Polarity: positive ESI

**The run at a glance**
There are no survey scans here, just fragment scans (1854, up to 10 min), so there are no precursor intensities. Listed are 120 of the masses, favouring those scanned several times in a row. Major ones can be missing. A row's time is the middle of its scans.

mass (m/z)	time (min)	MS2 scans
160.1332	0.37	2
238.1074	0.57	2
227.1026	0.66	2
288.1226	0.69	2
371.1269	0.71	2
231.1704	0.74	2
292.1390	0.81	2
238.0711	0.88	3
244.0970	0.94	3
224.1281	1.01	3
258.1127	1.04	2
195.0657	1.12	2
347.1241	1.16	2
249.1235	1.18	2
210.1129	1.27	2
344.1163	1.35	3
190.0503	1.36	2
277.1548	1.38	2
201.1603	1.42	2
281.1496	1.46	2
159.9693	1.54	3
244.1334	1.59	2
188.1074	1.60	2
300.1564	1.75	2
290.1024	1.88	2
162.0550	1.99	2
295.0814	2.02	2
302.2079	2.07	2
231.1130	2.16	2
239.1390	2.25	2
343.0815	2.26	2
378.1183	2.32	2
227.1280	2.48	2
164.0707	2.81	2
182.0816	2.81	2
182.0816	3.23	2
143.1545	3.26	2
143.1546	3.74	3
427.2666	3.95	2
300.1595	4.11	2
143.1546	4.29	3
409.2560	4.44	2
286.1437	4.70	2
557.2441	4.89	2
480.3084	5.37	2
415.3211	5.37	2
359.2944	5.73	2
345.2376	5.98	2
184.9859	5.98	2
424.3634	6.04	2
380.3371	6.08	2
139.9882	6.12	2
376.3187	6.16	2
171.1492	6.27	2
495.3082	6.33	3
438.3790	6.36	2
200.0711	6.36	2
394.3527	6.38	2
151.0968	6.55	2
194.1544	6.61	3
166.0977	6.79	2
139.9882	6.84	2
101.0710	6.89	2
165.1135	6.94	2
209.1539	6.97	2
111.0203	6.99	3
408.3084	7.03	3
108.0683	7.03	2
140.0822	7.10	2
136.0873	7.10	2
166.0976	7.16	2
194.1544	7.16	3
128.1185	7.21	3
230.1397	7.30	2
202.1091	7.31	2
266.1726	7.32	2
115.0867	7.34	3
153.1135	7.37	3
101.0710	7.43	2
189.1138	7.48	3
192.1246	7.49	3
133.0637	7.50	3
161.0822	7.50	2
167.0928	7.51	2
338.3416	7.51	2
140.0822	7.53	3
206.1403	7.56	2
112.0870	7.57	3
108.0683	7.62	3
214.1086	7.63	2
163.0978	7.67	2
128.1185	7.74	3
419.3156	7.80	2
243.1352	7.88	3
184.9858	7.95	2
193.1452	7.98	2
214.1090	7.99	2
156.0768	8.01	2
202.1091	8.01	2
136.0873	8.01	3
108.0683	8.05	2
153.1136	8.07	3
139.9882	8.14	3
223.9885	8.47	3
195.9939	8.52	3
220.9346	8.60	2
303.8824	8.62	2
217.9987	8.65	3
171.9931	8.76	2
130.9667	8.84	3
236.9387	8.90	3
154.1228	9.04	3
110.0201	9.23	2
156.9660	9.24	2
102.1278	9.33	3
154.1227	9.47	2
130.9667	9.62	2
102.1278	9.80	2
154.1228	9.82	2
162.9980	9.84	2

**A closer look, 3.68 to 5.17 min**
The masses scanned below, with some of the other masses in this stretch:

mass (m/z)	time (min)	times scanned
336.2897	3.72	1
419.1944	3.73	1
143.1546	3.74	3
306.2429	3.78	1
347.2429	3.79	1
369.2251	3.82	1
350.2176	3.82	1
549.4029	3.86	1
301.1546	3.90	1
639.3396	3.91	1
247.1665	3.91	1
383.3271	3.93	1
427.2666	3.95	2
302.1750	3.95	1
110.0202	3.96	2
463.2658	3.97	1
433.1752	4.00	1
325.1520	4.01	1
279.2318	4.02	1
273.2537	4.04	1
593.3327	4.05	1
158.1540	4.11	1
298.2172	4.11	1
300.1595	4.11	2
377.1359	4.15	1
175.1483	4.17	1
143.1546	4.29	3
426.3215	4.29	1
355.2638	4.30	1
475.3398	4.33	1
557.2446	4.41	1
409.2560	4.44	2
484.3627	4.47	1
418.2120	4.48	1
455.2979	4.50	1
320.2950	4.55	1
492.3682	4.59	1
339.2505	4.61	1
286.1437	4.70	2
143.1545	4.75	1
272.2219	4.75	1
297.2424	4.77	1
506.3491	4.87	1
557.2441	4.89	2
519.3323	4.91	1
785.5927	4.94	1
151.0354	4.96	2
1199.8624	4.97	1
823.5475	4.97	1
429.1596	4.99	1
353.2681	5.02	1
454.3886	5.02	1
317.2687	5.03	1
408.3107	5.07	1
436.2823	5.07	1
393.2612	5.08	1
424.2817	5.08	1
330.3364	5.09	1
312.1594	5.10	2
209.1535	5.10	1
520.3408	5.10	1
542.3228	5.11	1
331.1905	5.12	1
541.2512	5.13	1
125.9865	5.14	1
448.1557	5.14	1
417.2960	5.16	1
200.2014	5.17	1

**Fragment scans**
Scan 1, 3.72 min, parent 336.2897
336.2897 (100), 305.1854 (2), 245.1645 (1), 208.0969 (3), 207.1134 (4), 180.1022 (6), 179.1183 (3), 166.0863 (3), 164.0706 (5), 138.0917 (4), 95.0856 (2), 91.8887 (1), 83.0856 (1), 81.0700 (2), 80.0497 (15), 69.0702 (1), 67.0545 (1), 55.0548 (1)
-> Ion C21H38NO2+, likely [M]+ of C21H38NO2; structure open. (p = 0.83).
Candidates for C21H38NO2 [M]+, with the chance of each:
- OCC(O)CCCCCCCCCCCCCC[n+]1ccccc1 (in silico) (0.20)
- something else (0.80)
Annotated peaks:
- m/z 55.0548 C4H7+
- m/z 67.0545 C5H7+
- m/z 69.0702 C5H9+
- m/z 80.0497 C5H6N+
- m/z 81.0700 C6H9+
- m/z 83.0856 C6H11+
- m/z 95.0856 C7H11+
- m/z 138.0917 C8H12NO+
- m/z 166.0863 C9H12NO2+
- m/z 180.1022 C10H14NO2+
- m/z 336.2897 precursor

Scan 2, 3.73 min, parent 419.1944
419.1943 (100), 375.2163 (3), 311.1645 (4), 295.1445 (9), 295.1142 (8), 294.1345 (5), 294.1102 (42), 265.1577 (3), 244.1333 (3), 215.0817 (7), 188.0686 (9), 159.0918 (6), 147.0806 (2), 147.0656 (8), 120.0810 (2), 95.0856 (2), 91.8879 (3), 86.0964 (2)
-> Ion formula probably C23H28N2NaO4+. (p = 0.65).
Annotated peaks:
- m/z 86.0964 C5H12N+
- m/z 95.0856 C7H11+
- m/z 120.0810 C8H10N+
- m/z 147.0656 C6H11O4+
- m/z 147.0806 C10H11O+
- m/z 159.0918 C10H11N2+
- m/z 188.0686 C9H11NNaO2+
- m/z 215.0817 C12H11N2O2+
- m/z 244.1333 C15H18NO2+
- m/z 294.1102 C16H17NNaO3+
- m/z 294.1345 C16H19N2NaO2+•
- m/z 295.1445 C18H19N2O2+
- m/z 311.1645 C20H23O3+
- m/z 419.1943 precursor

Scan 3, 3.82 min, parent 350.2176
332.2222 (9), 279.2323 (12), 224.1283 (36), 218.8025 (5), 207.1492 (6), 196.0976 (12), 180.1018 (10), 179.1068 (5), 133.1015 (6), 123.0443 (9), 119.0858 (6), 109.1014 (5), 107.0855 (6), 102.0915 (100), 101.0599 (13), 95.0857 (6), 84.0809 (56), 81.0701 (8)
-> Tentative formulas, best first: C16H32NO7+, score 0.27. Fragments with one fitting formula: 133.1015 C10H13+, 123.0443 C7H7O2+, 119.0858 C9H11+, 109.1014 C8H13+, 107.0855 C8H11+, 102.0915 C5H12NO+, 101.0599 C5H9O2+, 95.0857 C7H11+, 84.0809 C5H10N+, 81.0701 C6H9+. Often a marker: 84.0809 (lysine or pipecolate immonium); isomers are possible.

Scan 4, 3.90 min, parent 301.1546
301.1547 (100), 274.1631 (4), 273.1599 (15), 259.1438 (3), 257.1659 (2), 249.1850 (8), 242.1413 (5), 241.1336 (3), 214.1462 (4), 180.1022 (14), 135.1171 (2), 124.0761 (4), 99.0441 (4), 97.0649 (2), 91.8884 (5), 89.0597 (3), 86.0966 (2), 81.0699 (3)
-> Ion formula probably C17H21N2O3+. Possibly formed in the source. (p = 0.54).
Annotated peaks:
- m/z 81.0699 C6H9+
- m/z 86.0966 C5H12N+
- m/z 97.0649 C6H9O+
- m/z 99.0441 C5H7O2+
- m/z 124.0761 C7H10NO+
- m/z 135.1171 C10H15+
- m/z 180.1022 C10H14NO2+
- m/z 214.1462 C14H18N2+•
- m/z 241.1336 C15H17N2O+
- m/z 242.1413 C15H18N2O+•
- m/z 257.1659 C16H21N2O+
- m/z 259.1438 C15H19N2O2+
- m/z 273.1599 C16H21N2O2+
- m/z 301.1547 precursor

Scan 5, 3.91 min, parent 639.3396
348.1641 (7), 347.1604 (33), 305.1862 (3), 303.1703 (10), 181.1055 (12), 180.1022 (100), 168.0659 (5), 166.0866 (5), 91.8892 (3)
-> Ion C34H47N4O8+, likely [M+H]+ of C34H46N4O8; structure open. (p = 0.76). Class: Tetrapyrroles and derivatives.
Annotated peaks:
- m/z 166.0866 C9H12NO2+
- m/z 168.0659 C8H10NO3+
- m/z 180.1022 C10H14NO2+
- m/z 303.1703 C17H23N2O3+
- m/z 347.1604 C18H23N2O5+

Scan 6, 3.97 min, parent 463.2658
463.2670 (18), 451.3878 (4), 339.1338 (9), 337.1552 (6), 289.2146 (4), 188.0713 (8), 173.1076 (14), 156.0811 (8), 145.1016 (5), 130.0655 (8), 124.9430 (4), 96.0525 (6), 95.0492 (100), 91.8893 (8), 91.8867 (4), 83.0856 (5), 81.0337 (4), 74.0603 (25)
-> Fragments with one fitting formula: 173.1076 C11H13N2+, 156.0811 C11H10N+, 145.1016 C11H13+, 130.0655 C9H8N+, 95.0492 C6H7O+, 74.0603 C3H8NO+.

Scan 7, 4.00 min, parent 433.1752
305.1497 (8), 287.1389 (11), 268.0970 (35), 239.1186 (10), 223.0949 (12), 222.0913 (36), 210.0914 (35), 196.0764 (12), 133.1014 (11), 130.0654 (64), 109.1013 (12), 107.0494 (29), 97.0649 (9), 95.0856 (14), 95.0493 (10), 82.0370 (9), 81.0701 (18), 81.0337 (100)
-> Tentative formulas, best first: C17H29N4O7S+, score 0.33; C25H25N2O5+, score 0.08. Fragments with one fitting formula: 133.1014 C10H13+, 130.0654 C9H8N+, 109.1013 C8H13+, 107.0494 C7H7O+, 97.0649 C6H9O+, 95.0856 C7H11+, 95.0493 C6H7O+, 81.0701 C6H9+, 81.0337 C5H5O+. Often a marker: 130.0654 (indole methylene); isomers are possible.

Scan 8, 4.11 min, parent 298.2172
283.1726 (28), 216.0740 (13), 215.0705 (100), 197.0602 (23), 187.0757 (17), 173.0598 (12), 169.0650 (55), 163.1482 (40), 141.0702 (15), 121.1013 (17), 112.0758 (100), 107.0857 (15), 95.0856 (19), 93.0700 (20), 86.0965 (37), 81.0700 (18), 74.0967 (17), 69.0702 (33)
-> Fragments with one fitting formula: 163.1482 C12H19+, 141.0702 C11H9+, 121.1013 C9H13+, 112.0758 C6H10NO+, 107.0857 C8H11+, 95.0856 C7H11+, 93.0700 C7H9+, 86.0965 C5H12N+, 81.0700 C6H9+, 74.0967 C4H12N+, 69.0702 C5H9+. Often a marker: 86.0965 (leucine or isoleucine immonium); isomers are possible.

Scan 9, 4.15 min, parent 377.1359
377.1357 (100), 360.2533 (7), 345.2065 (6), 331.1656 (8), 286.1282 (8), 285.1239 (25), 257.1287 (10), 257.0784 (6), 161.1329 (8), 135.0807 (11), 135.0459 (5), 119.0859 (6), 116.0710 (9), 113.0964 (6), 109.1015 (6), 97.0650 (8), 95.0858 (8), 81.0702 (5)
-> Fragments with one fitting formula: 161.1329 C12H17+, 135.0807 C9H11O+, 119.0859 C9H11+, 116.0710 C5H10NO2+, 113.0964 C7H13O+, 109.1015 C8H13+, 97.0650 C6H9O+, 95.0858 C7H11+, 81.0702 C6H9+.

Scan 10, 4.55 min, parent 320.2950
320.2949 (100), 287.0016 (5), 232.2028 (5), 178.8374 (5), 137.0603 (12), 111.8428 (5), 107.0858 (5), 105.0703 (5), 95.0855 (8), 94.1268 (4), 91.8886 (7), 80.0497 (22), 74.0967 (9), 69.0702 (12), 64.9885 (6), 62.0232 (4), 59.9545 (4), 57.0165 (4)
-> Ion formula C21H38NO+; adduct and structure open. A better scan would help confirm this.

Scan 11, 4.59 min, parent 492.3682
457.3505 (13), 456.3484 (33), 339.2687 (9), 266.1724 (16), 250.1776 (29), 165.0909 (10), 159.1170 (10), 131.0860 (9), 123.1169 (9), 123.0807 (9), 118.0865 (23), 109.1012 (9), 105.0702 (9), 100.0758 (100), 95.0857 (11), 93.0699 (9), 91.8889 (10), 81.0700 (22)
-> [M+H]+ of C29H49NO5; probably Val-UDCA, CC(C)C(NC(=O)CCC(C)C1CCC2C3C(O)CC4CC(O)CCC4(C)C3CCC12C)C(=O)O or a near isomer. (p = 0.76). Class: Steroids and steroid derivatives.
Annotated peaks:
- m/z 81.0700 C6H9+
- m/z 93.0699 C7H9+
- m/z 95.0857 C7H11+
- m/z 100.0758 C5H10NO+
- m/z 105.0702 C8H9+
- m/z 109.1012 C8H13+
- m/z 118.0865 C5H12NO2+
- m/z 123.0807 C8H11O+
- m/z 123.1169 C9H15+
- m/z 131.0860 C10H11+
- m/z 159.1170 C12H15+
- m/z 165.0909 C10H13O2+
- m/z 456.3484 C29H46NO3+

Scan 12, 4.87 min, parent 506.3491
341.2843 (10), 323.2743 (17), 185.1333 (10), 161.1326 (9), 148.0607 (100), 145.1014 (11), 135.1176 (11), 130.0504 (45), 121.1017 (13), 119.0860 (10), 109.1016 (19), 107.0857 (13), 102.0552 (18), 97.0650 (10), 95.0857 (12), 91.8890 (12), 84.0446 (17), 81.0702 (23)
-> [M+H]+ of C29H47NO6; a weak lead is glutamylolithocholic acid, CC(CCC(=O)NC(CCC(=O)O)C(=O)O)C1CCC2C3CCC4CC(O)CCC4(C)C3CCC12C or something close to it. (p = 0.50).
Candidates for C29H47NO6 [M+H]+, with the chance of each:
- glutamylolithocholic acid, CC(CCC(=O)NC(CCC(=O)O)C(=O)O)C1CCC2C3CCC4CC(O)CCC4(C)C3CCC12C (0.22)
- something else (0.78)
Annotated peaks:
- m/z 81.0702 C6H9+
- m/z 84.0446 C4H6NO+
- m/z 95.0857 C7H11+
- m/z 97.0650 C6H9O+
- m/z 102.0552 C4H8NO2+
- m/z 107.0857 C8H11+
- m/z 109.1016 C8H13+
- m/z 119.0860 C9H11+
- m/z 121.1017 C9H13+
- m/z 130.0504 C5H8NO3+
- m/z 135.1176 C10H15+
- m/z 145.1014 C11H13+
- m/z 148.0607 C5H10NO4+
- m/z 161.1326 C12H17+
- m/z 185.1333 C14H17+
- m/z 323.2743 C24H35+
- m/z 341.2843 C24H37O+

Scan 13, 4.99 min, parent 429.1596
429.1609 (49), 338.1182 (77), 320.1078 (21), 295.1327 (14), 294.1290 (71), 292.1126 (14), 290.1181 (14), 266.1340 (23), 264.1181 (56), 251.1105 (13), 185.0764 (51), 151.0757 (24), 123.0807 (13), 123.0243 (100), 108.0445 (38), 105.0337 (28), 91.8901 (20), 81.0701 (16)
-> Fragments with one fitting formula: 151.0757 C9H11O2+, 123.0807 C8H11O+, 108.0445 C6H6NO+, 81.0701 C6H9+.

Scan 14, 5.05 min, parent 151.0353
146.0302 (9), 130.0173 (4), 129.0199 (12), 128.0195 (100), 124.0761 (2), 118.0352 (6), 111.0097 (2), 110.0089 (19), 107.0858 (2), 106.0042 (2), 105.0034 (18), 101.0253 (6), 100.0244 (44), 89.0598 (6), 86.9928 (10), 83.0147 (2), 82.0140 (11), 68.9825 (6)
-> Probably not a sample metabolite as such: magnesium adduct ion, MgC5H7N2O2+. (p = 0.79)

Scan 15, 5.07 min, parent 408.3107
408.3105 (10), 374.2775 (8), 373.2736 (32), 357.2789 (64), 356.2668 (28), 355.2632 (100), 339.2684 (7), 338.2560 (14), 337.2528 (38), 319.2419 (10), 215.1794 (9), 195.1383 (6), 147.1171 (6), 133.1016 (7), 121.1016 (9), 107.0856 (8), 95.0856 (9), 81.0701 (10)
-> [M+NH4]+ of C24H38O4; a weak lead is 7alpha-hydroxy-3-oxo-5beta-cholan-24-oate, CC(CCC(=O)O)C1CCC2C3C(O)CC4CC(=O)CCC4(C)C3CCC12C or something close to it. (p = 0.68). Class: Steroids and steroid derivatives.
Candidates for C24H38O4 [M+NH4]+, with the chance of each:
- 7alpha-hydroxy-3-oxo-5beta-cholan-24-oate, CC(CCC(=O)O)C1CCC2C3C(O)CC4CC(=O)CCC4(C)C3CCC12C (0.41)
- 12alpha-hydroxy-3-oxo-5beta-cholan-24-oate, CC(CCC(=O)O)C1CCC2C3CCC4CC(=O)CCC4(C)C3CC(O)C12C (0.24)
- 3beta-Hydroxy-11-oxo-5beta-cholan-24-oic Acid, CC(CCC(=O)O)C1CCC2C3CCC4CC(O)CCC4(C)C3C(=O)CC12C (0.06)
- CC(CCC(=O)O)C1CCC2C3CC(=O)C4CC(O)CCC4(C)C3CCC12C (0.05)
- something else (0.24)
Annotated peaks:
- m/z 81.0701 C6H9+
- m/z 95.0856 C7H11+
- m/z 107.0856 C8H11+
- m/z 121.1016 C9H13+
- m/z 133.1016 C10H13+
- m/z 147.1171 C11H15+
- m/z 195.1383 C12H19O2+
- m/z 215.1794 C16H23+
- m/z 319.2419 C24H31+
- m/z 337.2528 C24H33O+
- m/z 355.2632 C24H35O2+
- m/z 373.2736 C24H37O3+
- m/z 408.3105 precursor

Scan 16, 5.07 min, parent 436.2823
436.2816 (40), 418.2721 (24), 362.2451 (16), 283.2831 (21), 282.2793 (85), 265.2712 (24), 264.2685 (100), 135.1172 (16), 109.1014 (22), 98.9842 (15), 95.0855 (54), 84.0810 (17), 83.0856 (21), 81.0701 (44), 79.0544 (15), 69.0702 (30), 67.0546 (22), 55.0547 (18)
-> Tentatively the lipid LPE O-16:2 (C21H42NO6P, [M+H]+). (p = 0.64).
Annotated peaks:
- m/z 55.0547 C4H7+
- m/z 67.0546 C5H7+
- m/z 69.0702 C5H9+
- m/z 79.0544 C6H7+
- m/z 81.0701 C6H9+
- m/z 83.0856 C6H11+
- m/z 84.0810 C5H10N+
- m/z 95.0855 C7H11+
- m/z 98.9842 H4O4P+
- m/z 109.1014 C8H13+
- m/z 135.1172 C10H15+
- m/z 264.2685 C18H34N+
- m/z 282.2793 C18H36NO+
- m/z 362.2451 C18H37NO4P+
- m/z 418.2721 C21H41NO5P+
- m/z 436.2816 precursor

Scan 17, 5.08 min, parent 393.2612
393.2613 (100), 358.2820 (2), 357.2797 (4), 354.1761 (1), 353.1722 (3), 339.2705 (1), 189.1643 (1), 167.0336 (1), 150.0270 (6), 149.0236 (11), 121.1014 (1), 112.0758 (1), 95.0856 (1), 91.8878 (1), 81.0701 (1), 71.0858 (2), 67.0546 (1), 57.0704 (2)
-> Ion formula probably C21H38NaO5+. This ion alone may not settle the call.

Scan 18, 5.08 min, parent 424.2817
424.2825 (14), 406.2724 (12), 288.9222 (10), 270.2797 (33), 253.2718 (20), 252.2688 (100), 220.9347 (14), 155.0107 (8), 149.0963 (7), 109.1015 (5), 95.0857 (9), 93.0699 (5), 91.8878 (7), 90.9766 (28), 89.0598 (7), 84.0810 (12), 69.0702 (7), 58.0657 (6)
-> Ion formula probably C20H43NO6P+. (p = 0.69). Class: Glycerophospholipids.
Annotated peaks:
- m/z 58.0657 C3H8N+
- m/z 69.0702 C5H9+
- m/z 84.0810 C5H10N+
- m/z 89.0598 C4H9O2+
- m/z 93.0699 C7H9+
- m/z 95.0857 C7H11+
- m/z 109.1015 C8H13+
- m/z 149.0963 C10H13O+
- m/z 155.0107 C3H8O5P+
- m/z 252.2688 C17H34N+
- m/z 270.2797 C17H36NO+
- m/z 406.2724 C20H41NO5P+
- m/z 424.2825 precursor

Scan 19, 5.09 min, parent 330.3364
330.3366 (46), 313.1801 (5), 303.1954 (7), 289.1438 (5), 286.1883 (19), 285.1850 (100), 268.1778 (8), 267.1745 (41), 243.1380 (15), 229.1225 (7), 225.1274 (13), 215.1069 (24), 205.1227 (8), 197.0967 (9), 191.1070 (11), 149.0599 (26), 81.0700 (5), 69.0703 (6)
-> Ion C20H44NO2+, likely [M+NH4]+ of C20H40O2; structure open. Much of the strong signal is not assigned to this ion.

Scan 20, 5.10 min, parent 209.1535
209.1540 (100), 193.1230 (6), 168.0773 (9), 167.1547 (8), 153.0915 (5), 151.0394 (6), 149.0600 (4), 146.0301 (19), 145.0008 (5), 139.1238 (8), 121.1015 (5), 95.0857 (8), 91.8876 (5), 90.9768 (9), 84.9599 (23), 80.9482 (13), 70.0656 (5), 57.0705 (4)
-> Mass differences fit C4H8 to 153.0915. Fragments with one fitting formula: 167.1547 C10H19N2+, 153.0915 C9H13O2+, 121.1015 C9H13+, 95.0857 C7H11+, 57.0705 C4H9+.

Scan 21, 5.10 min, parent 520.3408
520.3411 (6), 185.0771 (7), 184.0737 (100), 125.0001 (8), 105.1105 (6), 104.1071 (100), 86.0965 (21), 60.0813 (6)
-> Lipid: LPC 18:2 (C26H50NO7P, [M+H]+). The chain is known only by its carbons and double bonds.
Annotated peaks:
- m/z 60.0813 C3H10N+
- m/z 86.0965 C5H12N+
- m/z 104.1071 C5H14NO+
- m/z 125.0001 C2H6O4P+
- m/z 184.0737 C5H15NO4P+
- m/z 520.3411 precursor

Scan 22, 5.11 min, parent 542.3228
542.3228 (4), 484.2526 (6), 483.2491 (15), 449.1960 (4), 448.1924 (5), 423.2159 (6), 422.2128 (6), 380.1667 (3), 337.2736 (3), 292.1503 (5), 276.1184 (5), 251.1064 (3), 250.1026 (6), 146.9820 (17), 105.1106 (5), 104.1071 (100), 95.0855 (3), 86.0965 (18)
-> Elutes with scan 21, and together they fit one molecule, C26H50NO7P, as [M+H]+ there and [M+Na]+ here. The ion is then C26H50NNaO7P+.
Annotated peaks:
- m/z 86.0965 C5H12N+
- m/z 104.1071 C5H14NO+
- m/z 146.9820 C2H5NaO4P+
- m/z 483.2491 C23H41NaO7P+
- m/z 542.3228 precursor

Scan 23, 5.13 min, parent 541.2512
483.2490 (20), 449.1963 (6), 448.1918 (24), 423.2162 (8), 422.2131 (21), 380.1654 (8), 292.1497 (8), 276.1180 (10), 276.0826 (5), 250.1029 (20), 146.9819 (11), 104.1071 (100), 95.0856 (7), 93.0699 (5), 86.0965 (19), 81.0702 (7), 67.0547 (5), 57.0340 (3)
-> [M+H]+ of C33H33FN2O4; best candidate, uncertain: atorvastatin lactone, CC(C)c1c(C(=O)Nc2ccccc2)c(-c2ccccc2)c(-c2ccc(F)cc2)n1CCC1CC(O)CC(=O)O1. A better scan would help confirm this. (p = 0.63).
Candidates for C33H33FN2O4 [M+H]+, with the chance of each:
- atorvastatin lactone, CC(C)c1c(C(=O)Nc2ccccc2)c(-c2ccccc2)c(-c2ccc(F)cc2)n1CCC1CC(O)CC(=O)O1 (0.63)
- CC(C)c1c(C(=O)Nc2ccccc2)c(-c2ccccc2)c(-c2ccc(F)cc2)n1CCC(O)CC=CC(=O)O (0.07)
- something else (0.30)
Annotated peaks:
- m/z 67.0547 C5H7+
- m/z 81.0702 C6H9+
- m/z 86.0965 C5H12N+
- m/z 93.0699 C7H9+
- m/z 95.0856 C7H11+
- m/z 104.1071 C5H14NO+
- m/z 250.1029 C17H13FN+
- m/z 276.0826 C18H11FNO+
- m/z 276.1180 C19H15FN+
- m/z 292.1497 C20H19FN+

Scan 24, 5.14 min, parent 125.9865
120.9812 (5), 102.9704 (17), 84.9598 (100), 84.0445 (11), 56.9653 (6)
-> Probably not a sample metabolite as such: calcium adduct ion, CaC3H4NO2+. (p = 0.65)

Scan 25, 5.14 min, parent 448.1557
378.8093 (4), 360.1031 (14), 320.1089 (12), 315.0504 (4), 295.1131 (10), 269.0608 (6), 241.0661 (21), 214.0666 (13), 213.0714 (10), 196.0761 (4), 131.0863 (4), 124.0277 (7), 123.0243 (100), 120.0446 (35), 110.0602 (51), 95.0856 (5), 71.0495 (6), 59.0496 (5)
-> Ion formula probably C26H23FNO5+. (p = 0.72).
Annotated peaks:
- m/z 59.0496 C3H7O+
- m/z 71.0495 C4H7O+
- m/z 95.0856 C7H11+
- m/z 110.0602 C6H8NO+
- m/z 120.0446 C7H6NO+
- m/z 123.0243 C7H4FO+
- m/z 213.0714 C14H10FO+
- m/z 214.0666 C13H9FNO+
- m/z 320.1089 C20H15FNO2+

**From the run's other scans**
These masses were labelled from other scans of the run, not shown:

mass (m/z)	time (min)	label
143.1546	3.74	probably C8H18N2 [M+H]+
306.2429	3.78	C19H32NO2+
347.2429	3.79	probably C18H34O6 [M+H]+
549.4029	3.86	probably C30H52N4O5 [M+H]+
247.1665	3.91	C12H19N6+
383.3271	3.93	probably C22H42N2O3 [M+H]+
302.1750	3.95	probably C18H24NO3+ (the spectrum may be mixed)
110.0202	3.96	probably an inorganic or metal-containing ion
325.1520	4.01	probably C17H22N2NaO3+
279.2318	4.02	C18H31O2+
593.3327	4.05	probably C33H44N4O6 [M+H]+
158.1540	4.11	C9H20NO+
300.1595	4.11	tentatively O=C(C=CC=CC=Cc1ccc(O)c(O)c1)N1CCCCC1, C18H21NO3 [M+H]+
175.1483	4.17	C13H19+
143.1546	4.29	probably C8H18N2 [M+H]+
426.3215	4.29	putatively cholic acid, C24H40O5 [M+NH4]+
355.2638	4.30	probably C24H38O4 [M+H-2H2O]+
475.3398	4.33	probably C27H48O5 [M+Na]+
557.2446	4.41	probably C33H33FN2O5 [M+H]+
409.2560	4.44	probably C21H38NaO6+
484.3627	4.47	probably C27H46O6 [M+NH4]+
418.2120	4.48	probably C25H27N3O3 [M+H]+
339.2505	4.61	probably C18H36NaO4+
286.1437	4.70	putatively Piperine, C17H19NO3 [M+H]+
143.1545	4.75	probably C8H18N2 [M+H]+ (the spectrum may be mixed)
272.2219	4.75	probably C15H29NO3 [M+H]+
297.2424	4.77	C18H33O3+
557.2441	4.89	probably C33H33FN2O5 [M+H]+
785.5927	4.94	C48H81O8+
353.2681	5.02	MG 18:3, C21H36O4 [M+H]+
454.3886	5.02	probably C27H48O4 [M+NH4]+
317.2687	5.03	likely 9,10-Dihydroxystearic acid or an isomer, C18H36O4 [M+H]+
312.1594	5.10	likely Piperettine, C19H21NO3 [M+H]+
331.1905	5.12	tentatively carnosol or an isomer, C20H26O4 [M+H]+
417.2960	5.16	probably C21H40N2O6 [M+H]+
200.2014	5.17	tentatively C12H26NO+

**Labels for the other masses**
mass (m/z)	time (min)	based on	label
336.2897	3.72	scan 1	probably C21H38NO2 [M]+
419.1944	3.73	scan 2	tentatively C23H28N2NaO4+
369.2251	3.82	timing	probably [M+Na]+ of the molecule that gives 347.2429 (C18H34O6)
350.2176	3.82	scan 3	unknown
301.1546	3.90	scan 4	tentatively C17H21N2O3+
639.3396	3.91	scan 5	probably C34H46N4O8 [M+H]+
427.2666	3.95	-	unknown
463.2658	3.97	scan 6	unknown
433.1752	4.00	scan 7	unknown
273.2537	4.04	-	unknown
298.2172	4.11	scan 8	unknown
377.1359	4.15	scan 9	unknown
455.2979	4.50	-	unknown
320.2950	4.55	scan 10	probably C21H38NO+
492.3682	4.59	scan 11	likely Val-UDCA or an isomer, C29H49NO5 [M+H]+
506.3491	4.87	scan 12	tentatively glutamylolithocholic acid or an isomer, C29H47NO6 [M+H]+
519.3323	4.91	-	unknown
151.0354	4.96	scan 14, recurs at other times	probably a magnesium adduct ion (perhaps background, or a peak's tail)
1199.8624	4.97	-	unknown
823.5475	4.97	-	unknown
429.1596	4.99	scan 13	unknown
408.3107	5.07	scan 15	tentatively 7alpha-hydroxy-3-oxo-5beta-cholan-24-oate or an isomer, C24H38O4 [M+NH4]+
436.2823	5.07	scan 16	tentatively LPE O-16:2, C21H42NO6P [M+H]+
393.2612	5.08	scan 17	tentatively C21H38NaO5+
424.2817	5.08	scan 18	tentatively C20H43NO6P+
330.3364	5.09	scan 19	probably C20H40O2 [M+NH4]+ (the spectrum may be mixed)
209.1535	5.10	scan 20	unknown
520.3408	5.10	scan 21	LPC 18:2, C26H50NO7P [M+H]+
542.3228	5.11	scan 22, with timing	probably [M+Na]+ of the molecule that gives 520.3408 (LPC 18:2)
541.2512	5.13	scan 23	tentatively atorvastatin lactone, C33H33FN2O4 [M+H]+
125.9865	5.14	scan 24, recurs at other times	probably a calcium adduct ion (perhaps background, or a peak's tail)
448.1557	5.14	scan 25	tentatively C26H23FNO5+

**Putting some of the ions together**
- At 3.79 min, 2 masses probably come from one molecule, C18H34O6: 347.2429 [M+H]+ and 369.2251 [M+Na]+.
- At 5.10 min, 2 masses probably come from one molecule, LPC 18:2 (C26H50NO7P): 520.3408 [M+H]+ and 542.3228 [M+Na]+.